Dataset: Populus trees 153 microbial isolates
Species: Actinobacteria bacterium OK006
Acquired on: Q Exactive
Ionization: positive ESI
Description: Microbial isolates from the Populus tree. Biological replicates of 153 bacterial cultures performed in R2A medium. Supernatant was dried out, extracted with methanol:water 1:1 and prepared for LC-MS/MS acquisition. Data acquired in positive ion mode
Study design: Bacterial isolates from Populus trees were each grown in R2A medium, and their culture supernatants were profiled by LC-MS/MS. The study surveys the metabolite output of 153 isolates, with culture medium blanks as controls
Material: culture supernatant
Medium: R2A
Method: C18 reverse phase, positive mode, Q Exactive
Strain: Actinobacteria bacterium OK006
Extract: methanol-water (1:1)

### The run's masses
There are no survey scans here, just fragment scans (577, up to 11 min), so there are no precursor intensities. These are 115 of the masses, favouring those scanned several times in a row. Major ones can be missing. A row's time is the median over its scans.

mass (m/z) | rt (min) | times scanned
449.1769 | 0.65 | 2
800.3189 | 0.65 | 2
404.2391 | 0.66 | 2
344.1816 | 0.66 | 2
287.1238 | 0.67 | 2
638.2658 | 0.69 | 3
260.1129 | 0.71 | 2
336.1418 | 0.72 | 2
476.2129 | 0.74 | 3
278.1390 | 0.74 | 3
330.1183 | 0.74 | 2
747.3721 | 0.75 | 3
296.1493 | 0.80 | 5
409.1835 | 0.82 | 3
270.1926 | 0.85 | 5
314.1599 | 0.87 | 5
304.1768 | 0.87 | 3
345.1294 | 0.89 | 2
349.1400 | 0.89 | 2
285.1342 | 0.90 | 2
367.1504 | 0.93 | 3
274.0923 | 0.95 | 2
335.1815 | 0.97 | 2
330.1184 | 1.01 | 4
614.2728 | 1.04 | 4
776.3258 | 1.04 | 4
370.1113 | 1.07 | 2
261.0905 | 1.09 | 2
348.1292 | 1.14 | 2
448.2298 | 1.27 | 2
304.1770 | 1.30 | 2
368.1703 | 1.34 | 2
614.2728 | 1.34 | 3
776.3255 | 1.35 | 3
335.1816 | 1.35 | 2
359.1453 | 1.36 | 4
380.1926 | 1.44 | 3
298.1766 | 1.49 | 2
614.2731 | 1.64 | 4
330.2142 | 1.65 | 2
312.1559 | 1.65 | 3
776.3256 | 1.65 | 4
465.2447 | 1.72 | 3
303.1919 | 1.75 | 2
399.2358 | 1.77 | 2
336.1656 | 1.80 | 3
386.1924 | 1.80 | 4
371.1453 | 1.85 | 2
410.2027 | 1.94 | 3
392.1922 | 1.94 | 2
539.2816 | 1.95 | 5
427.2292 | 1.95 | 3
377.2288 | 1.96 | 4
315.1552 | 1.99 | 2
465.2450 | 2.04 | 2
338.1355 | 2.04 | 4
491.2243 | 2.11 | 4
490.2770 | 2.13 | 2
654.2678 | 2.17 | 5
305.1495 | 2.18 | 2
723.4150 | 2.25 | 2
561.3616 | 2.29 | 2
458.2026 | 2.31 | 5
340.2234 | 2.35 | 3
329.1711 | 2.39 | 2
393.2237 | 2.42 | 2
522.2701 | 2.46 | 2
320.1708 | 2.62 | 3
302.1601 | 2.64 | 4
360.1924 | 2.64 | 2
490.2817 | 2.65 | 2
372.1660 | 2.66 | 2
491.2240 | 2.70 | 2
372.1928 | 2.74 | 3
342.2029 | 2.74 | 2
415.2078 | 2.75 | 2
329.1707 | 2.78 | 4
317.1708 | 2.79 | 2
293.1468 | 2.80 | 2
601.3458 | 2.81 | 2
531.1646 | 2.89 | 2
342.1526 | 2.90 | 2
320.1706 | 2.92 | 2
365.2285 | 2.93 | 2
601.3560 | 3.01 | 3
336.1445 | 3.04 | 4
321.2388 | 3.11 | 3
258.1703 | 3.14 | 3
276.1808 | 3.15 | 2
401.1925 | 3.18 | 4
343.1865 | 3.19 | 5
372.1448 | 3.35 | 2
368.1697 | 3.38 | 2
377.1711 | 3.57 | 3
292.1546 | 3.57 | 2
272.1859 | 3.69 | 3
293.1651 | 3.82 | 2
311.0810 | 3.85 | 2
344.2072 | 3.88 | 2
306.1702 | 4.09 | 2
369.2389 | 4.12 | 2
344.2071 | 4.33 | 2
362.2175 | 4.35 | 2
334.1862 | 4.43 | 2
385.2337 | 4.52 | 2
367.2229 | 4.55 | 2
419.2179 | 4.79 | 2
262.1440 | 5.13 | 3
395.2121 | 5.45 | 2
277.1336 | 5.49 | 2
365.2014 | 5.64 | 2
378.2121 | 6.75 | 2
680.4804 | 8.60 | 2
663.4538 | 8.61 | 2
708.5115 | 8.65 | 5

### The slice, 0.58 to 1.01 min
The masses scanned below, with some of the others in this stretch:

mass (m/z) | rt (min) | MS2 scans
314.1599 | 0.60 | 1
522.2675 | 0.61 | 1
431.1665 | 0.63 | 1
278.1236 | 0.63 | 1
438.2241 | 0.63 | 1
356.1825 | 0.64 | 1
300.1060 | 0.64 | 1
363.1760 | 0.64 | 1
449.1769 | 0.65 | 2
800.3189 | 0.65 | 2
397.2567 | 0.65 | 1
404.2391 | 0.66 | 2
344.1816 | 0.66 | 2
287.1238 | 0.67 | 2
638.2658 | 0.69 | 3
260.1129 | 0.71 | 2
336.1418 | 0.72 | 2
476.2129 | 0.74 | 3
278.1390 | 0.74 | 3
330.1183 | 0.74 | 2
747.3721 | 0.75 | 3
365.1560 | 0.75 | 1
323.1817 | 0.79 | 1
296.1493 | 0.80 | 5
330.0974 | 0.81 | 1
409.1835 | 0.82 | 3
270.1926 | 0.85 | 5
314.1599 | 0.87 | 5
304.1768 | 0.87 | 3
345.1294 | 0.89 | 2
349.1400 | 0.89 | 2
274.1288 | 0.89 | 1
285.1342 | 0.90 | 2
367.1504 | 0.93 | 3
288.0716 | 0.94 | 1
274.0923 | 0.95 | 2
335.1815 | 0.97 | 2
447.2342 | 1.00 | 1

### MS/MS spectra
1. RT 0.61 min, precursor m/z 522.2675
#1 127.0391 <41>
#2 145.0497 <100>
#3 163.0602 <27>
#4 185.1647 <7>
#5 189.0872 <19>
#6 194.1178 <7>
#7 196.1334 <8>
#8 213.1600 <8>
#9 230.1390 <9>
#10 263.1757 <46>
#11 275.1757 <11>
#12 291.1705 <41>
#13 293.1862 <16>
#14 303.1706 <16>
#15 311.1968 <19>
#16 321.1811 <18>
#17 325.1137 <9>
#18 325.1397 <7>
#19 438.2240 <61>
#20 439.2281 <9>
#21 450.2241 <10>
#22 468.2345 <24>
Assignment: Mass differences fit 3 H2O to 468.2345. Fragments with one fitting formula: 163.0602 C6H11O5+, 145.0497 C6H9O4+, 127.0391 C6H7O3+. Commonly read as 163.0602 (hexose oxonium), though other structures fit. No formula scored well. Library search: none.

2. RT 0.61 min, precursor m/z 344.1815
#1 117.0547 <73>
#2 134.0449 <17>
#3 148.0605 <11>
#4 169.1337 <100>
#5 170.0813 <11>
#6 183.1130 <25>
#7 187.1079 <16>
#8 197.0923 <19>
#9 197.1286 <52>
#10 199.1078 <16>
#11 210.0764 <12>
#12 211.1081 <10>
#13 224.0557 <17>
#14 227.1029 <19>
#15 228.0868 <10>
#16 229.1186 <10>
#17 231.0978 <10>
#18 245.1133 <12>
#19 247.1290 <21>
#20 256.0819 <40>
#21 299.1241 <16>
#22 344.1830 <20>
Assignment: Ion C15H26N3O6+, likely [M+H]+ of C15H25N3O6; structure open. (p = 0.94).
Assigned peaks: 344.1830 precursor | 299.1241 C13H19N2O6+ loss of C2H7N | 256.0819 C11H14NO6+ loss of C4H12N2 | 247.1290 C10H19N2O5+ loss of C5H7NO | 245.1133 C10H17N2O5+ loss of C5H9NO | 231.0978 C9H15N2O5+ | 229.1186 C10H17N2O4+ | 228.0868 C10H14NO5+ | 227.1029 C10H15N2O4+ | 211.1081 C10H15N2O3+ | 210.0764 C10H12NO4+ | 199.1078 C9H15N2O3+ | 197.1286 C10H17N2O2+ | 197.0923 C9H13N2O3+ | 187.1079 C8H15N2O3+ | 183.1130 C9H15N2O2+ | 170.0813 C8H12NO3+ | 169.1337 C9H17N2O+ | 148.0605 C5H10NO4+ | 134.0449 C4H8NO4+ | 117.0547 C5H9O3+

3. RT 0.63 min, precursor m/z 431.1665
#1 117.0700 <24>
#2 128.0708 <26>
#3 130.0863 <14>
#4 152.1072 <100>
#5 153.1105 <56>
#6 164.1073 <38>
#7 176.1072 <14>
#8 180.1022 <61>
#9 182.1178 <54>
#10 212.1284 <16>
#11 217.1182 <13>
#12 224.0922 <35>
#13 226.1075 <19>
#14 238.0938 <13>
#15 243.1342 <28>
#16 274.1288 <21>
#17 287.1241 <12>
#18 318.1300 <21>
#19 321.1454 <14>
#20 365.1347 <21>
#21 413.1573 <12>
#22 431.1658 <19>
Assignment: Ion C18H27N2O10+, likely [M+H]+ of C18H26N2O10; structure open. (p = 0.90). Likely class: Carboxylic acids and derivatives. This scan alone may not settle the call.
Assigned peaks: 431.1658 precursor | 413.1573 C18H25N2O9+ loss of H2O | 365.1347 C17H21N2O7+ | 321.1454 C16H21N2O5+ | 318.1300 C14H22O8+• | 287.1241 C12H19N2O6+ | 274.1288 C12H20NO6+ | 243.1342 C11H19N2O4+ | 226.1075 C11H16NO4+ | 224.0922 C11H14NO4+ | 217.1182 C9H17N2O4+ | 212.1284 C11H18NO3+ | 182.1178 C10H16NO2+ | 180.1022 C10H14NO2+ | 176.1072 C11H14NO+ | 164.1073 C10H14NO+ | 152.1072 C9H14NO+ | 130.0863 C6H12NO2+ | 128.0708 C6H10NO2+ | 117.0700 C9H9+

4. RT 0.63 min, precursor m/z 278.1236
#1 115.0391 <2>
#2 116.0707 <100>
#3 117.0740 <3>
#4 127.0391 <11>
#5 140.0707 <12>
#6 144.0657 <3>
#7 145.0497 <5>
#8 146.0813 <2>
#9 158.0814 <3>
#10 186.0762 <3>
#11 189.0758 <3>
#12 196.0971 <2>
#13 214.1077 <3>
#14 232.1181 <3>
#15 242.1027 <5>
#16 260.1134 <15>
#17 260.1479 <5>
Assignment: Ion C11H20NO7+, likely [M+H]+ of C11H19NO7; structure open. (p = 0.92). Likely class: Organooxygen compounds.
Assigned peaks: 260.1134 C11H18NO6+ loss of H2O | 242.1027 C11H16NO5+ loss of 2 H2O | 145.0497 C6H9O4+ | 140.0707 C7H10NO2+ | 127.0391 C6H7O3+ | 116.0707 C5H10NO2+

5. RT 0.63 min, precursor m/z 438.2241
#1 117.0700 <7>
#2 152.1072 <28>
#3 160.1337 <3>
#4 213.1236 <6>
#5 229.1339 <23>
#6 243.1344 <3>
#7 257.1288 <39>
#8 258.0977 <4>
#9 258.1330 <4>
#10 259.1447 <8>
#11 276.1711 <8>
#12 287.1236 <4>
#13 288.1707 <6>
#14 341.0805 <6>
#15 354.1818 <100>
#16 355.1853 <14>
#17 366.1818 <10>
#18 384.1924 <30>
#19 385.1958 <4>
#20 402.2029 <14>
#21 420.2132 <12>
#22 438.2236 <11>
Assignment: Ion C21H32N3O7+, likely [M+H]+ of C21H31N3O7; structure open. (p = 0.74).
Assigned peaks: 438.2236 precursor | 420.2132 C21H30N3O6+ loss of H2O | 402.2029 C21H28N3O5+ loss of 2 H2O | 384.1924 C21H26N3O4+ loss of 3 H2O | 366.1818 C21H24N3O3+ | 354.1818 C20H24N3O3+ | 288.1707 C16H22N3O2+ | 276.1711 C15H22N3O2+ | 259.1447 C15H19N2O2+ | 258.0977 C11H16NO6+ | 257.1288 C15H17N2O2+ | 229.1339 C14H17N2O+ | 213.1236 C10H17N2O3+ | 152.1072 C9H14NO+ | 117.0700 C9H9+

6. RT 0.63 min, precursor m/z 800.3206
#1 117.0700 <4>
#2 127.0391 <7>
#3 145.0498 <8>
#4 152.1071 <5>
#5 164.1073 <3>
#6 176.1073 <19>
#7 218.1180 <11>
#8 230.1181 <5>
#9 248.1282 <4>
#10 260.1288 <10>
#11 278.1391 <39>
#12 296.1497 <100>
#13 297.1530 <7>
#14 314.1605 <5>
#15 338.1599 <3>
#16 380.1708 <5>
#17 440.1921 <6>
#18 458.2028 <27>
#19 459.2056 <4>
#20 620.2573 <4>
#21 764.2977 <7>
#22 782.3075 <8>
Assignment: Fragments with one fitting formula: 152.1071 C9H14NO+, 145.0498 C6H9O4+, 127.0391 C6H7O3+. No formula scored well. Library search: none.

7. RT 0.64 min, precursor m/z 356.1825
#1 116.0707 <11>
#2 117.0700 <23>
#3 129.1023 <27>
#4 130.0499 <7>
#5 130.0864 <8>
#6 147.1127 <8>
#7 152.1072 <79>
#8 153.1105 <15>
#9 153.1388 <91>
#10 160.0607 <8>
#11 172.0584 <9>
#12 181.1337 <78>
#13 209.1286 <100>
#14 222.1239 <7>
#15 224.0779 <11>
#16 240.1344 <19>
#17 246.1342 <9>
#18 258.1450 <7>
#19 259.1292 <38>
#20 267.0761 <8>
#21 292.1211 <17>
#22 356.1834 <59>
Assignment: Ion C16H26N3O6+, likely [M+H]+ of C16H25N3O6; structure open. (p = 0.93).
Assigned peaks: 356.1834 precursor | 259.1292 C11H19N2O5+ loss of C5H7NO | 258.1450 C11H20N3O4+ loss of C5H6O2 | 246.1342 C11H20NO5+ | 240.1344 C11H18N3O3+ | 222.1239 C11H16N3O2+ | 209.1286 C11H17N2O2+ | 181.1337 C10H17N2O+ | 160.0607 C6H10NO4+ | 153.1388 C9H17N2+ | 152.1072 C9H14NO+ | 147.1127 C6H15N2O2+ | 130.0864 C6H12NO2+ | 130.0499 C5H8NO3+ | 129.1023 C6H13N2O+ | 117.0700 C9H9+ | 116.0707 C5H10NO2+

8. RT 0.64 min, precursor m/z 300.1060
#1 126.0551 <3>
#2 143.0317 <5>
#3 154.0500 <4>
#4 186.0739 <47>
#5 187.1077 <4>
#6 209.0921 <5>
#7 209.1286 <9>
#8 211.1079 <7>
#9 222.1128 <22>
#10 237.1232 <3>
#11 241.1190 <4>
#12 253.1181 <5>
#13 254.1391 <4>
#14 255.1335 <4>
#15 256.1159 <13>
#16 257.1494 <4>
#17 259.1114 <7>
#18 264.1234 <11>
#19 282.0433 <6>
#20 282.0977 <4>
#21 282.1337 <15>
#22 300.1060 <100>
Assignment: Comes out with scan 4, and the two masses fit one molecule, C11H19NO7, as [M+H]+ there and [M+Na]+ here. The ion is then C11H19NNaO7+.

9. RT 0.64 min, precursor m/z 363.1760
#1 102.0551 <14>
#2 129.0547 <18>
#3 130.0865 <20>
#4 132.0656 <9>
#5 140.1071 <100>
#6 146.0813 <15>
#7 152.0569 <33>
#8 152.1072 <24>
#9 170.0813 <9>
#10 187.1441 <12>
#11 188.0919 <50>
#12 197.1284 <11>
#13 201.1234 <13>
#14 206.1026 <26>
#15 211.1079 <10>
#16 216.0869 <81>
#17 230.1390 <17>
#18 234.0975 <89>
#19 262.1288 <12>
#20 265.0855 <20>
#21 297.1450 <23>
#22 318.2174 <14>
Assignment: Tentative composition C15H27N2O8+. This scan alone may not settle the call. (p = 0.78).
Assigned peaks: 297.1450 C14H21N2O5+ | 262.1288 C11H20NO6+ | 234.0975 C9H16NO6+ | 230.1390 C11H20NO4+ | 216.0869 C9H14NO5+ | 211.1079 C10H15N2O3+ | 206.1026 C8H16NO5+ | 201.1234 C9H17N2O3+ | 197.1284 C10H17N2O2+ | 188.0919 C8H14NO4+ | 187.1441 C9H19N2O2+ | 170.0813 C8H12NO3+ | 152.1072 C9H14NO+ | 146.0813 C6H12NO3+ | 140.1071 C8H14NO+ | 132.0656 C5H10NO3+ | 130.0865 C6H12NO2+ | 129.0547 C6H9O3+ | 102.0551 C4H8NO2+

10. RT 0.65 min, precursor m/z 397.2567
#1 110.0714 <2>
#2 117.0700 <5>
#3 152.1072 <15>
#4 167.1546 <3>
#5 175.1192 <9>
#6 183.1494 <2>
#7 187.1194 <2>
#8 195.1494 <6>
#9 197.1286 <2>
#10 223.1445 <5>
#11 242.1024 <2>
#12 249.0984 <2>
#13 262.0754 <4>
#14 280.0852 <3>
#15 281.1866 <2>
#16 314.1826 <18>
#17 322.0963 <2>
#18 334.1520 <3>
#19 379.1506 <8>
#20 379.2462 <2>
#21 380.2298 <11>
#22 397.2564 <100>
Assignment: Tentative composition C18H33N6O4+. This scan alone may not settle the call. (p = 0.74).
Assigned peaks: 397.2564 precursor | 380.2298 C18H30N5O4+ loss of NH3 | 379.2462 C18H31N6O3+ loss of H2O | 314.1826 C13H24N5O4+ loss of C5H9N | 281.1866 C15H25N2O3+ | 223.1445 C12H19N2O2+ | 197.1286 C10H17N2O2+ | 195.1494 C11H19N2O+ | 187.1194 C7H15N4O2+ | 183.1494 C10H19N2O+ | 175.1192 C6H15N4O2+ | 167.1546 C10H19N2+ | 152.1072 C9H14NO+ | 117.0700 C9H9+ | 110.0714 C5H8N3+

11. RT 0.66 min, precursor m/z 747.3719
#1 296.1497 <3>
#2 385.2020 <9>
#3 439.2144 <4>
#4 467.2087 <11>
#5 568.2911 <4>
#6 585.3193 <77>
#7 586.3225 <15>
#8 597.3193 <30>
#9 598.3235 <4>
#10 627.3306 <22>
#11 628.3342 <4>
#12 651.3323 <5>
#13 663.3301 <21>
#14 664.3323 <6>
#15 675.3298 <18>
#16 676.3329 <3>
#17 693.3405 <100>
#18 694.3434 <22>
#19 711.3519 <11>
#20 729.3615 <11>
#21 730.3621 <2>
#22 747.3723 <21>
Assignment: Mass differences fit H2O to 729.3615, 2 H2O to 711.3519, 3 H2O to 693.3405, C6H10O5 to 585.3193. Candidate ion formulas, none certain: C38H55N2O13+, score 0.16. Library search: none.

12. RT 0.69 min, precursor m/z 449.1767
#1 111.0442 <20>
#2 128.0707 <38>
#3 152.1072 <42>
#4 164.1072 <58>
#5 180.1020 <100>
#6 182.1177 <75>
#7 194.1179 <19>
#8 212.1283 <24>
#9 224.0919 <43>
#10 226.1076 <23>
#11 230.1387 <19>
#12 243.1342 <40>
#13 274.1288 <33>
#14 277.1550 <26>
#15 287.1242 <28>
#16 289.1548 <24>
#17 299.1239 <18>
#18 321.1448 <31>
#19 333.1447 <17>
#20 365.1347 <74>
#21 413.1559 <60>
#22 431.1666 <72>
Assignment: Ion C18H29N2O11+, likely [M+H]+ of C18H28N2O11; structure open. (p = 0.90).
Assigned peaks: 431.1666 C18H27N2O10+ loss of H2O | 413.1559 C18H25N2O9+ loss of 2 H2O | 365.1347 C17H21N2O7+ | 333.1447 C17H21N2O5+ | 321.1448 C16H21N2O5+ | 299.1239 C13H19N2O6+ | 289.1548 C16H21N2O3+ | 287.1242 C12H19N2O6+ | 277.1550 C15H21N2O3+ | 274.1288 C12H20NO6+ | 243.1342 C11H19N2O4+ | 230.1387 C11H20NO4+ | 226.1076 C11H16NO4+ | 224.0919 C11H14NO4+ | 212.1283 C11H18NO3+ | 194.1179 C11H16NO2+ | 182.1177 C10H16NO2+ | 180.1020 C10H14NO2+ | 164.1072 C10H14NO+ | 152.1072 C9H14NO+ | 128.0707 C6H10NO2+ | 111.0442 C6H7O2+

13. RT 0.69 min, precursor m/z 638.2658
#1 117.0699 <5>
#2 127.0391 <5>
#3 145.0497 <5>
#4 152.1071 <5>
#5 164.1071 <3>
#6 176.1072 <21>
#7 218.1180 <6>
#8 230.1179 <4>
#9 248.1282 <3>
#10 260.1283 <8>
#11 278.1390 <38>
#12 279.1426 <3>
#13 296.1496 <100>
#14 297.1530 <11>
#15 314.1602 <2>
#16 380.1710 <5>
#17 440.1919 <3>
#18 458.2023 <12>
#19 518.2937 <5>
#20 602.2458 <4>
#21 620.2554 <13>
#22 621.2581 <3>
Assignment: Ion C27H44NO16+, likely [M+H]+ of C27H43NO16; structure open. (p = 1.00).
Assigned peaks: 620.2554 C27H42NO15+ loss of H2O | 458.2023 C21H32NO10+ | 380.1710 C19H26NO7+ | 296.1496 C15H22NO5+ | 278.1390 C15H20NO4+ | 260.1283 C15H18NO3+ | 218.1180 C13H16NO2+ | 176.1072 C11H14NO+ | 152.1071 C9H14NO+ | 145.0497 C6H9O4+ | 127.0391 C6H7O3+ | 117.0699 C9H9+

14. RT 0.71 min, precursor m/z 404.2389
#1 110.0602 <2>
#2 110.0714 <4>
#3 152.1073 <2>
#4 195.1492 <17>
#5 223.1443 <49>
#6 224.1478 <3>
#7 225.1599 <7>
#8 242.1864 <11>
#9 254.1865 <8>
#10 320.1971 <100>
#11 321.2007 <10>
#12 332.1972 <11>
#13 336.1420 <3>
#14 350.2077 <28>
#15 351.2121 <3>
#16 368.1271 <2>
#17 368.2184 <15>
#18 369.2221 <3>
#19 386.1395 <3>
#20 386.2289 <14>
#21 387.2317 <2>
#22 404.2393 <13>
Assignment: Ion C18H34N3O7+, likely [M+H]+ of C18H33N3O7; structure open. (p = 0.81).
Assigned peaks: 404.2393 precursor | 386.2289 C18H32N3O6+ loss of H2O | 368.2184 C18H30N3O5+ loss of 2 H2O | 350.2077 C18H28N3O4+ loss of 3 H2O | 332.1972 C18H26N3O3+ | 320.1971 C17H26N3O3+ | 254.1865 C13H24N3O2+ | 242.1864 C12H24N3O2+ | 225.1599 C12H21N2O2+ | 223.1443 C12H19N2O2+ | 195.1492 C11H19N2O+

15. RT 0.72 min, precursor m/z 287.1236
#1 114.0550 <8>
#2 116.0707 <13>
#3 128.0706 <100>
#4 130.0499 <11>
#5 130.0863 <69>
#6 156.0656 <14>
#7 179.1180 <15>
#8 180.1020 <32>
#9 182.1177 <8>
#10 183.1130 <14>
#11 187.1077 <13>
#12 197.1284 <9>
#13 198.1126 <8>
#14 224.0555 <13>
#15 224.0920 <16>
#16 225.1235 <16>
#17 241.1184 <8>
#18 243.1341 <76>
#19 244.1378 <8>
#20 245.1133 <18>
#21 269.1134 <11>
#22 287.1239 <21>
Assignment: Ion formula C12H19N2O6+; adduct and structure open. (p = 0.99). Likely class: Carboxylic acids and derivatives.
Assigned peaks: 287.1239 precursor | 269.1134 C12H17N2O5+ loss of H2O | 245.1133 C10H17N2O5+ loss of C2H2O | 243.1341 C11H19N2O4+ loss of CO2 | 241.1184 C11H17N2O4+ loss of CH2O2 | 225.1235 C11H17N2O3+ loss of CH2O3 | 224.0920 C11H14NO4+ loss of CH5NO2 | 224.0555 C10H10NO5+ | 198.1126 C10H16NO3+ loss of C2H3NO3 | 197.1284 C10H17N2O2+ loss of C2H2O4 | 187.1077 C8H15N2O3+ | 183.1130 C9H15N2O2+ | 182.1177 C10H16NO2+ | 180.1020 C10H14NO2+ | 179.1180 C10H15N2O+ | 156.0656 C7H10NO3+ | 130.0863 C6H12NO2+ | 130.0499 C5H8NO3+ | 128.0706 C6H10NO2+ | 116.0707 C5H10NO2+ | 114.0550 C5H8NO2+

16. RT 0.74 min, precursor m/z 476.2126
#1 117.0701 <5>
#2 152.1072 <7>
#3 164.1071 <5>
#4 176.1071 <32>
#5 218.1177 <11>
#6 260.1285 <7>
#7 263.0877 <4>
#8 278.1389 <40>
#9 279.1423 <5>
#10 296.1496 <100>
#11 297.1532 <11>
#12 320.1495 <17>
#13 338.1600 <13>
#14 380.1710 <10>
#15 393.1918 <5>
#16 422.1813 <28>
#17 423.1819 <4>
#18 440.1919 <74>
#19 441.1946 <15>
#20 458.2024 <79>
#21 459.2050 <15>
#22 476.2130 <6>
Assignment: Ion C21H34NO11+, likely [M+H]+ of C21H33NO11; structure open. (p = 0.97).
Assigned peaks: 476.2130 precursor | 458.2024 C21H32NO10+ loss of H2O | 440.1919 C21H30NO9+ loss of 2 H2O | 422.1813 C21H28NO8+ loss of 3 H2O | 380.1710 C19H26NO7+ | 338.1600 C17H24NO6+ | 296.1496 C15H22NO5+ | 278.1389 C15H20NO4+ | 260.1285 C15H18NO3+ | 218.1177 C13H16NO2+ | 176.1071 C11H14NO+ | 164.1071 C10H14NO+ | 152.1072 C9H14NO+ | 117.0701 C9H9+

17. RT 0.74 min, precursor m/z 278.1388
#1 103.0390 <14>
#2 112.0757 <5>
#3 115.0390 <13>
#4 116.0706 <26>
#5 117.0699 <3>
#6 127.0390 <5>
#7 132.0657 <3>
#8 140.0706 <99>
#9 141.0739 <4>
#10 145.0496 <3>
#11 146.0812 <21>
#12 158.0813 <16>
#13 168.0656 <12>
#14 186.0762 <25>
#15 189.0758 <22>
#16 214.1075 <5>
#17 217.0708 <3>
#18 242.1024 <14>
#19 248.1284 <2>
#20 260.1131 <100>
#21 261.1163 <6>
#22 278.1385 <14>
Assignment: Tentative composition C15H20NO4+. (p = 0.72).
Assigned peaks: 278.1385 precursor | 214.1075 C10H16NO4+ loss of C5H4 | 186.0762 C8H12NO4+ loss of C7H8 | 168.0656 C8H10NO3+ | 158.0813 C7H12NO3+ | 146.0812 C6H12NO3+ | 140.0706 C7H10NO2+ | 127.0390 C6H7O3+ | 116.0706 C5H10NO2+ | 115.0390 C5H7O3+ | 112.0757 C6H10NO+ | 103.0390 C4H7O3+

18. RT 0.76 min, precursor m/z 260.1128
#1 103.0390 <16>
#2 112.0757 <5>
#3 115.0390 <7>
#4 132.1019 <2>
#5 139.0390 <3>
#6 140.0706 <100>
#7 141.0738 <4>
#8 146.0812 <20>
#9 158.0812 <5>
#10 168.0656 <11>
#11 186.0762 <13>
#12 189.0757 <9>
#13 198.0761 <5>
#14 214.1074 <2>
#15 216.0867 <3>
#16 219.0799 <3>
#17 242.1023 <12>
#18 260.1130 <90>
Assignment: Ion formula C11H18NO6+; adduct and structure open. (p = 1.00).
Assigned peaks: 260.1130 precursor | 242.1023 C11H16NO5+ loss of H2O | 198.0761 C9H12NO4+ loss of C2H6O2 | 189.0757 C8H13O5+ loss of C3H5NO | 186.0762 C8H12NO4+ loss of C3H6O2 | 168.0656 C8H10NO3+ loss of C3H8O3 | 158.0812 C7H12NO3+ | 146.0812 C6H12NO3+ | 140.0706 C7H10NO2+ | 115.0390 C5H7O3+ | 112.0757 C6H10NO+ | 103.0390 C4H7O3+

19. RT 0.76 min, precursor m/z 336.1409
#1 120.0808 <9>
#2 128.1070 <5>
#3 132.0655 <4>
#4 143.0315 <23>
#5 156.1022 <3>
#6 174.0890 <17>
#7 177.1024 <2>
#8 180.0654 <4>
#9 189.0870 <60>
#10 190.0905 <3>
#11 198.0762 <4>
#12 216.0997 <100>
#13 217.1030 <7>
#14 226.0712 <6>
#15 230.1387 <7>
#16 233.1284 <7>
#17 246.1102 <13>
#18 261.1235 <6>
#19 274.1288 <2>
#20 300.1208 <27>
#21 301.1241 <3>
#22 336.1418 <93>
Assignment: Ion C15H23NNaO6+, likely [M+Na]+ of C15H23NO6; structure open. (p = 0.86).
Assigned peaks: 336.1418 precursor | 246.1102 C12H17NNaO3+ loss of C3H6O3 | 230.1387 C11H20NO4+ | 226.0712 C10H12NO5+ | 216.0997 C11H15NNaO2+ | 198.0762 C9H12NO4+ | 174.0890 C9H13NNaO+ | 143.0315 C4H8NaO4+ | 128.1070 C7H14NO+ | 120.0808 C8H10N+

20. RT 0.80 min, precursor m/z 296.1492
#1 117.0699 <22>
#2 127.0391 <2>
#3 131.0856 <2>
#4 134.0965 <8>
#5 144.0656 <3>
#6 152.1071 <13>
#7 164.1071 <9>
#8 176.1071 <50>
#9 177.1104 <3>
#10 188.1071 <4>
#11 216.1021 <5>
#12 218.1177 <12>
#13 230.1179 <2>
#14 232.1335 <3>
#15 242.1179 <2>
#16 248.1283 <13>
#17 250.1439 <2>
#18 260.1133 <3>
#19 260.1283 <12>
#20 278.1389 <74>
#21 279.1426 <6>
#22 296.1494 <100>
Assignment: Ion formula C15H22NO5+; adduct and structure open. (p = 1.00).
Assigned peaks: 296.1494 precursor | 278.1389 C15H20NO4+ loss of H2O | 260.1283 C15H18NO3+ loss of 2 H2O | 248.1283 C14H18NO3+ loss of CH4O2 | 232.1335 C14H18NO2+ loss of CH2O2 + H2O | 218.1177 C13H16NO2+ loss of C2H6O3 | 216.1021 C13H14NO2+ | 188.1071 C12H14NO+ | 176.1071 C11H14NO+ | 164.1071 C10H14NO+ | 152.1071 C9H14NO+ | 134.0965 C9H12N+ | 117.0699 C9H9+

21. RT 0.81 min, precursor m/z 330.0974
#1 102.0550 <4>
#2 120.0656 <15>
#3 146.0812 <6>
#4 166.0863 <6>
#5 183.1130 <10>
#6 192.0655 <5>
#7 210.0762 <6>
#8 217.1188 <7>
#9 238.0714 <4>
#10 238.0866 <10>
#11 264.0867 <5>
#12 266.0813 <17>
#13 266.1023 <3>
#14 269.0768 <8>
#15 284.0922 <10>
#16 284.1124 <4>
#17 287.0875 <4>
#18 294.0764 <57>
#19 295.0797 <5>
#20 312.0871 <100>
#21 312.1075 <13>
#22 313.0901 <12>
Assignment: Ion C17H16NO6+, likely [M+H]+ of C17H15NO6; structure open. (p = 0.83).
Assigned peaks: 312.0871 C17H14NO5+ loss of H2O | 294.0764 C17H12NO4+ loss of 2 H2O | 284.0922 C16H14NO4+ loss of CH2O2 | 266.0813 C16H12NO3+ loss of CH2O2 + H2O | 264.0867 C13H14NO5+ loss of C4H2O | 238.0866 C15H12NO2+ loss of C2H4O4 | 210.0762 C10H12NO4+ | 192.0655 C10H10NO3+ | 166.0863 C9H12NO2+ | 102.0550 C4H8NO2+

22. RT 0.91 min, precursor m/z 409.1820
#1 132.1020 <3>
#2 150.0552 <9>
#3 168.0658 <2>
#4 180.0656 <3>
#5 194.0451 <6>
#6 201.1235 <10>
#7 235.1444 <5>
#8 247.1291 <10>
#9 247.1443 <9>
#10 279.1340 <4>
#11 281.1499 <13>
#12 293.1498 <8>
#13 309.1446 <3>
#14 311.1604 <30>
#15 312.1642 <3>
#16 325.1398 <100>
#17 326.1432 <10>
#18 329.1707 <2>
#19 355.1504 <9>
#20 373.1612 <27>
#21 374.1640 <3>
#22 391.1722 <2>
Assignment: Ion C16H29N2O10+, likely [M+H]+ of C16H28N2O10; structure open. (p = 0.75).
Assigned peaks: 373.1612 C16H25N2O8+ loss of 2 H2O | 355.1504 C16H23N2O7+ loss of 3 H2O | 325.1398 C15H21N2O6+ | 311.1604 C15H23N2O5+ | 293.1498 C15H21N2O4+ | 281.1499 C14H21N2O4+ | 279.1340 C14H19N2O4+ | 247.1443 C14H19N2O2+ | 247.1291 C10H19N2O5+ | 235.1444 C13H19N2O2+ | 201.1235 C9H17N2O3+ | 194.0451 C9H8NO4+ | 150.0552 C8H8NO2+

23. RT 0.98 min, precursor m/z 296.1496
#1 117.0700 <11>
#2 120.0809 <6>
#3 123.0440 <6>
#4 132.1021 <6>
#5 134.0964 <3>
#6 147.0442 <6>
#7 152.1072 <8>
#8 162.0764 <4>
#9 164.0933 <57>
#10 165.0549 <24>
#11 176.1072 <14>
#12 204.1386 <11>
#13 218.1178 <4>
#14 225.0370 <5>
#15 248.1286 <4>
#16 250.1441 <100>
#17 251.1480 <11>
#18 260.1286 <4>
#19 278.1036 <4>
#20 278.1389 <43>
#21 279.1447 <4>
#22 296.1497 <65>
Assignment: Ion C15H22NO5+, likely [M+H]+ of C15H21NO5; structure open. (p = 1.00). Likely class: Carboxylic acids and derivatives.
Assigned peaks: 296.1497 precursor | 278.1389 C15H20NO4+ loss of H2O | 260.1286 C15H18NO3+ loss of 2 H2O | 250.1441 C14H20NO3+ loss of CH2O2 | 248.1286 C14H18NO3+ loss of CH4O2 | 218.1178 C13H16NO2+ loss of C2H6O3 | 204.1386 C13H18NO+ loss of C2H4O4 | 176.1072 C11H14NO+ | 165.0549 C9H9O3+ | 152.1072 C9H14NO+ | 147.0442 C9H7O2+ | 132.1021 C6H14NO2+ | 123.0440 C7H7O2+ | 120.0809 C8H10N+ | 117.0700 C9H9+

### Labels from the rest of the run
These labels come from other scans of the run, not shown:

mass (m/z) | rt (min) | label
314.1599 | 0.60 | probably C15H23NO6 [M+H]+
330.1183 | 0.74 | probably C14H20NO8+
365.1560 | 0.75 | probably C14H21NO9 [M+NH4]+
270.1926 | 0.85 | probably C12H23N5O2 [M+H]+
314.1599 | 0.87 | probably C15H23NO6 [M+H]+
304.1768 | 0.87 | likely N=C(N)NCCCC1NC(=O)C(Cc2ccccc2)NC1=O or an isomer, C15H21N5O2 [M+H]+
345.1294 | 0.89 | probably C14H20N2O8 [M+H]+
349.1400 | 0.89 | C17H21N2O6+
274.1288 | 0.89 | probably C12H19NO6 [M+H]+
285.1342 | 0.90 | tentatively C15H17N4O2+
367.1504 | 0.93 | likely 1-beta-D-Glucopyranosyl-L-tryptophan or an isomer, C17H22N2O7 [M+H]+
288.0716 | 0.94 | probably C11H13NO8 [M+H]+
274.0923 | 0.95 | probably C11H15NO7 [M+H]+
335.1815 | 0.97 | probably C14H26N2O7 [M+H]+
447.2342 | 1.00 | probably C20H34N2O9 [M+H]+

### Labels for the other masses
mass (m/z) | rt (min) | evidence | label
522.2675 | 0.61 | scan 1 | not assigned
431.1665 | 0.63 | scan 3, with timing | probably [M+H-H2O]+ of the molecule that gives 449.1769 (C18H28N2O11)
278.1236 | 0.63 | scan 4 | probably C11H19NO7 [M+H]+
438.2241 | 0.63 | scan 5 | probably C21H31N3O7 [M+H]+
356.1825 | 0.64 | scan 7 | probably C16H25N3O6 [M+H]+
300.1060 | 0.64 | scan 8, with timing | probably [M+Na]+ of the molecule that gives 278.1236 (C11H19NO7)
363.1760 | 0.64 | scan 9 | tentatively C15H27N2O8+
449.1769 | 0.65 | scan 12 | probably C18H28N2O11 [M+H]+
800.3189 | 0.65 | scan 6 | not assigned
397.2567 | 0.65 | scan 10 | tentatively C18H33N6O4+
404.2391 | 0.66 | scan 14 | probably C18H33N3O7 [M+H]+
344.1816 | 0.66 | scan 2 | probably C15H25N3O6 [M+H]+
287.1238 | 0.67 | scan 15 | C12H19N2O6+
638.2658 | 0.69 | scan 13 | probably C27H43NO16 [M+H]+
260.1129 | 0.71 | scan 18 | C11H18NO6+
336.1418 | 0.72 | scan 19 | probably C15H23NO6 [M+Na]+
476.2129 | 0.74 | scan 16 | probably C21H33NO11 [M+H]+
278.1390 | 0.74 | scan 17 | tentatively C15H20NO4+
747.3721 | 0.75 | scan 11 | not assigned
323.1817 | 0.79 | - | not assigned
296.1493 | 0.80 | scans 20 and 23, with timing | probably [M+H-H2O]+ of the molecule that gives 314.1599 (C15H23NO6)
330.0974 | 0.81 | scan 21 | probably C17H15NO6 [M+H]+
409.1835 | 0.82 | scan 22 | probably C16H28N2O10 [M+H]+

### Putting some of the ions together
- At 0.63 min, 2 masses probably come from one molecule, C11H19NO7: 278.1236 [M+H]+ and 300.1060 [M+Na]+.
- At 0.65 min, 2 masses probably come from one molecule, C18H28N2O11: 449.1769 [M+H]+ and 431.1665 [M+H-H2O]+.
- At 0.87 min, 2 masses probably come from one molecule, C15H23NO6: 314.1599 [M+H]+ and 296.1493 [M+H-H2O]+.